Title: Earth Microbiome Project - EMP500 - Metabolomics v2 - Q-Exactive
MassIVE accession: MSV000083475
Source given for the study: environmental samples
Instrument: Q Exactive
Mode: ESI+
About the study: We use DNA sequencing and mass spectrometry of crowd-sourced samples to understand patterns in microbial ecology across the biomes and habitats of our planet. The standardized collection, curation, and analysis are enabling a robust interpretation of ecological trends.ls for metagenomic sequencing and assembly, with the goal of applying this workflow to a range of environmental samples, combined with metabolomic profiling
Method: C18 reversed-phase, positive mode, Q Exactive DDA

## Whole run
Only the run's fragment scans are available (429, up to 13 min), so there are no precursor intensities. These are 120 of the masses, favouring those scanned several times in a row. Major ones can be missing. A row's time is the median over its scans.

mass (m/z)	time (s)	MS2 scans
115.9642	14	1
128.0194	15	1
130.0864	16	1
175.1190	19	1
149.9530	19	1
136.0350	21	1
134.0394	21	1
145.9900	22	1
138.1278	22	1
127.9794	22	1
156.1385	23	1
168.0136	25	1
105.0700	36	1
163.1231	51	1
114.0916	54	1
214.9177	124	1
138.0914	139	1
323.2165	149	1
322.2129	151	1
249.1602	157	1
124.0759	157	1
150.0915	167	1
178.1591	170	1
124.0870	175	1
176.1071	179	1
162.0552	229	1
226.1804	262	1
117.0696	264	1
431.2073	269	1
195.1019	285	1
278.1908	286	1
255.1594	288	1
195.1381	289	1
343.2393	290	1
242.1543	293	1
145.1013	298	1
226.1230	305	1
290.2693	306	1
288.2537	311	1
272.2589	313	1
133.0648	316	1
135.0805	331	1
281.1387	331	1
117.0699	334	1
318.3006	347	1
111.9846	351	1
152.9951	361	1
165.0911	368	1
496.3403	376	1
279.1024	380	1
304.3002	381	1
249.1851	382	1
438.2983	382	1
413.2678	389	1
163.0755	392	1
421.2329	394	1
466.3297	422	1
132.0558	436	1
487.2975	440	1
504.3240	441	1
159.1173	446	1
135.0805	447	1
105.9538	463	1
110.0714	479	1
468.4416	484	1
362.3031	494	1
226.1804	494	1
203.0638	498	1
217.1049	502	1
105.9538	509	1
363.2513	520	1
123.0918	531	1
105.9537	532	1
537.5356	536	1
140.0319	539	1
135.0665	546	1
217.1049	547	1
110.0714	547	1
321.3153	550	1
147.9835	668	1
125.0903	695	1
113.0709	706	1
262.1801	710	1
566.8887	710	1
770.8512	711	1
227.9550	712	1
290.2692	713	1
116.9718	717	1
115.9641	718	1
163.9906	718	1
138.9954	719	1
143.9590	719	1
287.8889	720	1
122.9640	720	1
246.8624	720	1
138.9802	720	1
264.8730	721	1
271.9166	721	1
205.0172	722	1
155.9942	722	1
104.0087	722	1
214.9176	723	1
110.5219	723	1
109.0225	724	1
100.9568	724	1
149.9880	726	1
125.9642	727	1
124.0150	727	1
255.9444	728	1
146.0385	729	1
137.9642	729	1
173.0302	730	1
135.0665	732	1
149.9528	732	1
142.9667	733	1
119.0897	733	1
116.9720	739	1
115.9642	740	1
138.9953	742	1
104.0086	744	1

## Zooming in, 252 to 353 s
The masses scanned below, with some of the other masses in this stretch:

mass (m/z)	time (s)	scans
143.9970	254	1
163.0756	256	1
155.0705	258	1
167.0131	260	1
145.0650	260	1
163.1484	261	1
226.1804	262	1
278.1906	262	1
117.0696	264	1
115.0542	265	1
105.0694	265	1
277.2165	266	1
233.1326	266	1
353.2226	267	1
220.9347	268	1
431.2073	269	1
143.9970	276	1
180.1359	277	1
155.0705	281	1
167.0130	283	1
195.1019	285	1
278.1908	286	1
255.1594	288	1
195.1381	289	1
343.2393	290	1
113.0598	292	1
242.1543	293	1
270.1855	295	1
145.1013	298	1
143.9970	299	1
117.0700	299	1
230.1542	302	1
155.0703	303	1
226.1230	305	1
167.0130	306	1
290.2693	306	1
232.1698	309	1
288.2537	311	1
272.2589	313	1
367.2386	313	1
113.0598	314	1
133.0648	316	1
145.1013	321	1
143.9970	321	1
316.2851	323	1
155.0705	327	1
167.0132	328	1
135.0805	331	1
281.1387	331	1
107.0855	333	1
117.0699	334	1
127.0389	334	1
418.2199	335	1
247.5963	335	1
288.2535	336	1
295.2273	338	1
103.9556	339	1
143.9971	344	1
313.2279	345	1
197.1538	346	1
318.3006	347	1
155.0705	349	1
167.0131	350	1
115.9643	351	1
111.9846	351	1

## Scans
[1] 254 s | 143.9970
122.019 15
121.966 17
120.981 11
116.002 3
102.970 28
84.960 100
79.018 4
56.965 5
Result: Reads as inorganic or metal-containing ion.

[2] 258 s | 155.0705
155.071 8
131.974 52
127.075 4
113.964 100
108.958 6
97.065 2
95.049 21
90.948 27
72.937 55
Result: The ion is C8H11O3+. Much of the strong signal is not assigned to this ion.

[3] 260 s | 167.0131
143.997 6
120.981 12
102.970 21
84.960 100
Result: Reads as inorganic or metal-containing ion.

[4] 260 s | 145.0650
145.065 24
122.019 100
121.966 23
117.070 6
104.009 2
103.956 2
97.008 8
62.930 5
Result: The ion is C10H9O+. A better scan would help confirm this. Much of the strong signal is not assigned to this ion.

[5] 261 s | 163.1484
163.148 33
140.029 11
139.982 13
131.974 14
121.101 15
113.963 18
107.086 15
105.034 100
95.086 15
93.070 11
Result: The ion is C12H19+. May be an in-source fragment. Much of the strong signal is not assigned to this ion.

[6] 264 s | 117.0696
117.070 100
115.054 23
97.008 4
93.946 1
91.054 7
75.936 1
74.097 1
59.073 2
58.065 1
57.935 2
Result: The ion is C9H9+.

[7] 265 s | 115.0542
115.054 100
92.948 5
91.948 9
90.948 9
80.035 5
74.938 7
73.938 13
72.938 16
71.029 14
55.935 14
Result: Reads as inorganic or metal-containing ion. A better scan would help confirm this.

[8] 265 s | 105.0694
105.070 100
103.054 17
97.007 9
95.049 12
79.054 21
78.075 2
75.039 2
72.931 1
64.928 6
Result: The ion is C8H9+. A better scan would help confirm this.

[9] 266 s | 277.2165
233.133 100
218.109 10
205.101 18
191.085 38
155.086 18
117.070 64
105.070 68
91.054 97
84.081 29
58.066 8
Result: By mass alone: 117.070 C9H9+, 105.070 C8H9+, 91.054 C7H7+, 84.081 C5H10N+, 58.066 C3H8N+. Often a marker: 91.054 (benzyl or tropylium), 84.081 (lysine or pipecolate immonium); isomers are possible. Formula: undetermined. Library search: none.

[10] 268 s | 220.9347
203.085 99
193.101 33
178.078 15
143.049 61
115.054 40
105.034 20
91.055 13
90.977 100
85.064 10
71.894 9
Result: Formula: undetermined. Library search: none.

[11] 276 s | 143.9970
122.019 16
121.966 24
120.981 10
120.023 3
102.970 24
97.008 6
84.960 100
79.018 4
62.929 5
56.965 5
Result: Reads as inorganic or metal-containing ion.

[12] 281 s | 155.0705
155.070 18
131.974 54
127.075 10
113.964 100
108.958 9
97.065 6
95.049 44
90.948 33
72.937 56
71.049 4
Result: The ion is C8H11O3+. Much of the strong signal is not assigned to this ion.

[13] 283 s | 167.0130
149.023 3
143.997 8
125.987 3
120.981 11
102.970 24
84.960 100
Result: Reads as inorganic or metal-containing ion.

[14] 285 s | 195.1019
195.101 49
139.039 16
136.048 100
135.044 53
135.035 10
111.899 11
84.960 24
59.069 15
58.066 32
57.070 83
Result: Tentative composition C11H15O3+.

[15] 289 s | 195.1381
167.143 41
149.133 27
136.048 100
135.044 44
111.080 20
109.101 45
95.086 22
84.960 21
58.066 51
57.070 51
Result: The ion is C12H19O2+.

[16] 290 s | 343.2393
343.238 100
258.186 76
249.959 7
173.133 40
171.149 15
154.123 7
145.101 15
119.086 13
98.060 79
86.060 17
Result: By mass alone: 173.133 C13H17+, 171.149 C9H19N2O+, 145.101 C11H13+, 119.086 C9H11+, 98.060 C5H8NO+, 86.060 C4H8NO+. Ranked ion formulas (unconfirmed): C21H31N2O2+ 0.31. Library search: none.

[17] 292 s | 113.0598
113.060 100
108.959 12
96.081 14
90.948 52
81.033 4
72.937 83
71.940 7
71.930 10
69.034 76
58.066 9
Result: The ion is C6H9O2+.

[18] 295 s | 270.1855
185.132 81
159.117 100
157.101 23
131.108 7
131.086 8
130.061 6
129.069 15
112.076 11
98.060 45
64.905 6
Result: Likely formula C18H23NO ([M+H]+, ion C18H24NO+).
Structure candidates for C18H23NO [M+H]+, most likely first: CC1C2Cc3ccccc3C1(C)CCN2C(=O)C1CC1, p=50%; Cc1cccc2c1C1(C)CCN3C(=O)CCC3C1CC2, p=3%; Cc1ccc2c(c1)C1(C)CCN3C(=O)CCC3C1CC2, p=3%; none of these, p=44%
Assigned peaks: 185.132 C14H17+; 159.117 C12H15+; 157.101 C12H13+; 131.086 C10H11+; 129.069 C10H9+; 112.076 C6H10NO+; 98.060 C5H8NO+

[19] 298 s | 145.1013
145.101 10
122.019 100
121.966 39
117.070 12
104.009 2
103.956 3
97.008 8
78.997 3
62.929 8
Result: The ion is C11H13+. A better scan would help confirm this. Much of the strong signal is not assigned to this ion.

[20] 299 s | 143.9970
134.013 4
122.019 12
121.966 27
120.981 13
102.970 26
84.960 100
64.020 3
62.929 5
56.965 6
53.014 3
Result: Reads as inorganic or metal-containing ion.

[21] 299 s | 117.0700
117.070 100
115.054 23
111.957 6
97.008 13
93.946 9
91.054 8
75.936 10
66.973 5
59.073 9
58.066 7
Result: The ion is C9H9+. A better scan would help confirm this.

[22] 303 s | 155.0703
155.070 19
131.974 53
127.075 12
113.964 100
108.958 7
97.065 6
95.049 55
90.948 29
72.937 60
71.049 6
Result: The ion is C8H11O3+. Much of the strong signal is not assigned to this ion.

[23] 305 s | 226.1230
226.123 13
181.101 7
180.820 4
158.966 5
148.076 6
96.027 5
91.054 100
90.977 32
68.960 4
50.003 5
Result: Tentative composition C15H16NO+. A better scan would help confirm this.
Assigned peaks: 226.123 precursor; 181.101 C14H13+; 148.076 C9H10NO+; 91.054 C7H7+; 50.003 C3N+

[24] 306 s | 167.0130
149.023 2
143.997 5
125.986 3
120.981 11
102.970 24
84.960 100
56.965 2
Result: Reads as inorganic or metal-containing ion.

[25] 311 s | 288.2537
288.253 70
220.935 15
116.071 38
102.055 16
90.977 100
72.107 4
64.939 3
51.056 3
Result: Tentative composition C16H34NO3+. A better scan would help confirm this.

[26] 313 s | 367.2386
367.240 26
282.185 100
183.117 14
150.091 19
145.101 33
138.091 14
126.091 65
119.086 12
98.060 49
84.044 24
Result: Tentative composition C23H31N2O2+.
Assigned peaks: 367.240 precursor; 282.185 C19H24NO+; 183.117 C14H15+; 150.091 C9H12NO+; 145.101 C11H13+; 138.091 C8H12NO+; 126.091 C7H12NO+; 119.086 C9H11+; 98.060 C5H8NO+; 84.044 C4H6NO+

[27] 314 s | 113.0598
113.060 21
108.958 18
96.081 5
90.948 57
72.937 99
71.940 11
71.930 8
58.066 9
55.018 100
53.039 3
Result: The ion is C6H9O2+. A better scan would help confirm this. Much of the strong signal is not assigned to this ion.

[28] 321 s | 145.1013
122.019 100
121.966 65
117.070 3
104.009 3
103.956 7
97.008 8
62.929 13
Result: The ion is C11H13+. A better scan would help confirm this. Much of the strong signal is not assigned to this ion.

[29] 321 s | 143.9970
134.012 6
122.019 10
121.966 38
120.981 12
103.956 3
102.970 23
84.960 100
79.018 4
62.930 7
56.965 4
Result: Reads as inorganic or metal-containing ion.

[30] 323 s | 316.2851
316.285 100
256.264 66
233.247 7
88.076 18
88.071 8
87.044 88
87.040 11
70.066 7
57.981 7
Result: Likely formula C18H37NO3 ([M+H]+, ion C18H38NO3+). A better scan would help confirm this.
Structure candidates for C18H37NO3 [M+H]+, most likely first: 2-[dodecyl(2-hydroxyethyl)amino]ethyl acetate, CCCCCCCCCCCCN(CCO)CCOC(C)=O, p=16%; none of these, p=84%
Assigned peaks: 316.285 precursor; 256.264 C16H34NO+; 88.076 C4H10NO+; 87.044 C4H7O2+; 70.066 C4H8N+

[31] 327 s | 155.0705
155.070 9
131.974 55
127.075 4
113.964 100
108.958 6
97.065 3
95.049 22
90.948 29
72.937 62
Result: The ion is C8H11O3+. Much of the strong signal is not assigned to this ion.

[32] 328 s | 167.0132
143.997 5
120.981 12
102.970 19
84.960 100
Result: Reads as inorganic or metal-containing ion.

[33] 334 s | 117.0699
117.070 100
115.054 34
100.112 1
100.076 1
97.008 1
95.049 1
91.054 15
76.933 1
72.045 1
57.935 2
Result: The ion is C9H9+.

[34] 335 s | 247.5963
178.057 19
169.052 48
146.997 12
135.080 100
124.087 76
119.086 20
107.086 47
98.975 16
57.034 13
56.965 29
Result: Formula: undetermined. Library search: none.

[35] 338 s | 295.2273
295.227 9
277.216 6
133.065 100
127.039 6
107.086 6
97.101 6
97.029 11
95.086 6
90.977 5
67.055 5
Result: Tentative composition C18H31O3+. A better scan would help confirm this.
Assigned peaks: 295.227 precursor; 277.216 C18H29O2+; 133.065 C9H9O+; 127.039 C6H7O3+; 107.086 C8H11+; 97.101 C7H13+; 97.029 C5H5O2+; 95.086 C7H11+; 67.055 C5H7+

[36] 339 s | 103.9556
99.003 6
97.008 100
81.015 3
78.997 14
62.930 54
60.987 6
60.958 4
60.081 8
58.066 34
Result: Formula: undetermined. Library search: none.

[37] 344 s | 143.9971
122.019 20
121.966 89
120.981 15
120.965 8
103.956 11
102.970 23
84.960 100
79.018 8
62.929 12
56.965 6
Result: Reads as inorganic or metal-containing ion.

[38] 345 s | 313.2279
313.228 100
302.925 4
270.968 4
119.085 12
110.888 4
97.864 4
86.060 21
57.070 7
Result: Likely formula C20H28N2O ([M+H]+, ion C20H29N2O+). A better scan would help confirm this.
Structure candidates for C20H28N2O [M+H]+, most likely first: CCCC12CN3CC(C)(CN(C1)C3c1ccc(CC)cc1)C2=O, p=35%; CCc1ccc(C2N3CC4(CC)CN2CC(CC)(C3)C4=O)cc1, p=6%; none of these, p=59%
Assigned peaks: 313.228 precursor; 119.085 C9H11+; 86.060 C4H8NO+; 57.070 C4H9+

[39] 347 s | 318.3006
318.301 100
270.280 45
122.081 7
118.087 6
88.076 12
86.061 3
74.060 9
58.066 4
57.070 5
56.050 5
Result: Tentatively N,N-bis(2-hydroxyethyl)tetradecan-1-amine oxide, CCCCCCCCCCCCCC[N+]([O-])(CCO)CCO or a related isomer (C18H39NO3, [M+H]+). Likely class: Organonitrogen compounds.
Assigned peaks: 318.301 precursor; 270.280 C17H36NO+; 122.081 C4H12NO3+; 118.087 C5H12NO2+; 88.076 C4H10NO+; 86.061 C4H8NO+; 74.060 C3H8NO+; 58.066 C3H8N+; 57.070 C4H9+; 56.050 C3H6N+

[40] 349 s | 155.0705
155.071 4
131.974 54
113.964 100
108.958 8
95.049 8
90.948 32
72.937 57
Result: The ion is C8H11O3+. Much of the strong signal is not assigned to this ion.

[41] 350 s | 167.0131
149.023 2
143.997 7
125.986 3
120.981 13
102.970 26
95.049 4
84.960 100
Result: Reads as inorganic or metal-containing ion.

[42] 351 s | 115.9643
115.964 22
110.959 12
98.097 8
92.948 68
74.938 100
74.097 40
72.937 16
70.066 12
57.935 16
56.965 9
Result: Reads as inorganic or metal-containing ion.

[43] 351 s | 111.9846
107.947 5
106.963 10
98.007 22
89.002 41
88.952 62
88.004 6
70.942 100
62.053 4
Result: Reads as inorganic or metal-containing ion.

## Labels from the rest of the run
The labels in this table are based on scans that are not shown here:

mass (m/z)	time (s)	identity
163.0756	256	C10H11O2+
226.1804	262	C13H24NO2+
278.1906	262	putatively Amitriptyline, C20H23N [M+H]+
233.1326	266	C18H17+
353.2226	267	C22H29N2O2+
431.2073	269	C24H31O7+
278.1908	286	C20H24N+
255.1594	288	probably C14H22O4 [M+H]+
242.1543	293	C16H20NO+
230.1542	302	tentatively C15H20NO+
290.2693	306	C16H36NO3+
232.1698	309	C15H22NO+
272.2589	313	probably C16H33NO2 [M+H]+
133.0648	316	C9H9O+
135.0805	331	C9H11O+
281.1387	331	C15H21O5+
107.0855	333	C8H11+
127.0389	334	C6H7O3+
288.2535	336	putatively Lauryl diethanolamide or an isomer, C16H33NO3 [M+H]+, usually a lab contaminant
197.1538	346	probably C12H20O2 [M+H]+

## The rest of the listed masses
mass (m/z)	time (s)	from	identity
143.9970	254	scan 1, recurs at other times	probably an inorganic or metal-containing ion (perhaps background, or a peak's tail)
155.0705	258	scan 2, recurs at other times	probably C8H11O3+ (the spectrum may be mixed) (perhaps background, or a peak's tail)
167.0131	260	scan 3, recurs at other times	probably an inorganic or metal-containing ion (perhaps background, or a peak's tail)
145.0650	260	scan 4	probably C10H9O+ (the spectrum may be mixed)
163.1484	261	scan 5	probably C12H19+ (the spectrum may be mixed)
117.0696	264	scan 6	probably C9H9+
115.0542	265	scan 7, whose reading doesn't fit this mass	not assigned
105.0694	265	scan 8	probably C8H9+
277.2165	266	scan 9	not assigned
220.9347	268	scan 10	not assigned
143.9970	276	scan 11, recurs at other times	probably an inorganic or metal-containing ion (perhaps background, or a peak's tail)
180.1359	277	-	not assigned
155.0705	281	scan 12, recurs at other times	probably C8H11O3+ (the spectrum may be mixed) (perhaps background, or a peak's tail)
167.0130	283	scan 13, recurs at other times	probably an inorganic or metal-containing ion (perhaps background, or a peak's tail)
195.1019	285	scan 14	tentatively C11H15O3+
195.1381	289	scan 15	probably C12H19O2+
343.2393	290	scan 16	not assigned
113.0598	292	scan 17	probably C6H9O2+
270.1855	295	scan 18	probably C18H23NO [M+H]+
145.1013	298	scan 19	probably C11H13+ (the spectrum may be mixed)
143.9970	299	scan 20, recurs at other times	probably an inorganic or metal-containing ion (perhaps background, or a peak's tail)
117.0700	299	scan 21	probably C9H9+
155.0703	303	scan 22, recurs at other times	probably C8H11O3+ (the spectrum may be mixed) (perhaps background, or a peak's tail)
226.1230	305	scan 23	tentatively C15H16NO+
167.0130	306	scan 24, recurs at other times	probably an inorganic or metal-containing ion (perhaps background, or a peak's tail)
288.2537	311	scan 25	tentatively C16H34NO3+
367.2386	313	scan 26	tentatively C23H31N2O2+
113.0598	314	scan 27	probably C6H9O2+ (the spectrum may be mixed)
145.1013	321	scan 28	probably C11H13+ (the spectrum may be mixed)
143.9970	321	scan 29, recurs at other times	probably an inorganic or metal-containing ion (perhaps background, or a peak's tail)
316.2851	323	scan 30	probably C18H37NO3 [M+H]+
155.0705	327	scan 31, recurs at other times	probably C8H11O3+ (the spectrum may be mixed) (perhaps background, or a peak's tail)
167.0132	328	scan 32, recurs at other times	probably an inorganic or metal-containing ion (perhaps background, or a peak's tail)
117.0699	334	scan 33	probably C9H9+
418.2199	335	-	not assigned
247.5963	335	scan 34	not assigned
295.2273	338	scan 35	tentatively C18H31O3+
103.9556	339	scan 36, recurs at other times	not assigned (perhaps background, or a peak's tail)
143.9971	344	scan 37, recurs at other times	probably an inorganic or metal-containing ion (perhaps background, or a peak's tail)
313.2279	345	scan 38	probably C20H28N2O [M+H]+
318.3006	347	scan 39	tentatively N,N-bis(2-hydroxyethyl)tetradecan-1-amine oxide or an isomer, C18H39NO3 [M+H]+, usually a lab contaminant
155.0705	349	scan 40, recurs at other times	probably C8H11O3+ (the spectrum may be mixed) (perhaps background, or a peak's tail)
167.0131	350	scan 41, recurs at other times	probably an inorganic or metal-containing ion (perhaps background, or a peak's tail)
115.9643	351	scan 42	probably an inorganic or metal-containing ion
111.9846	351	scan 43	probably an inorganic or metal-containing ion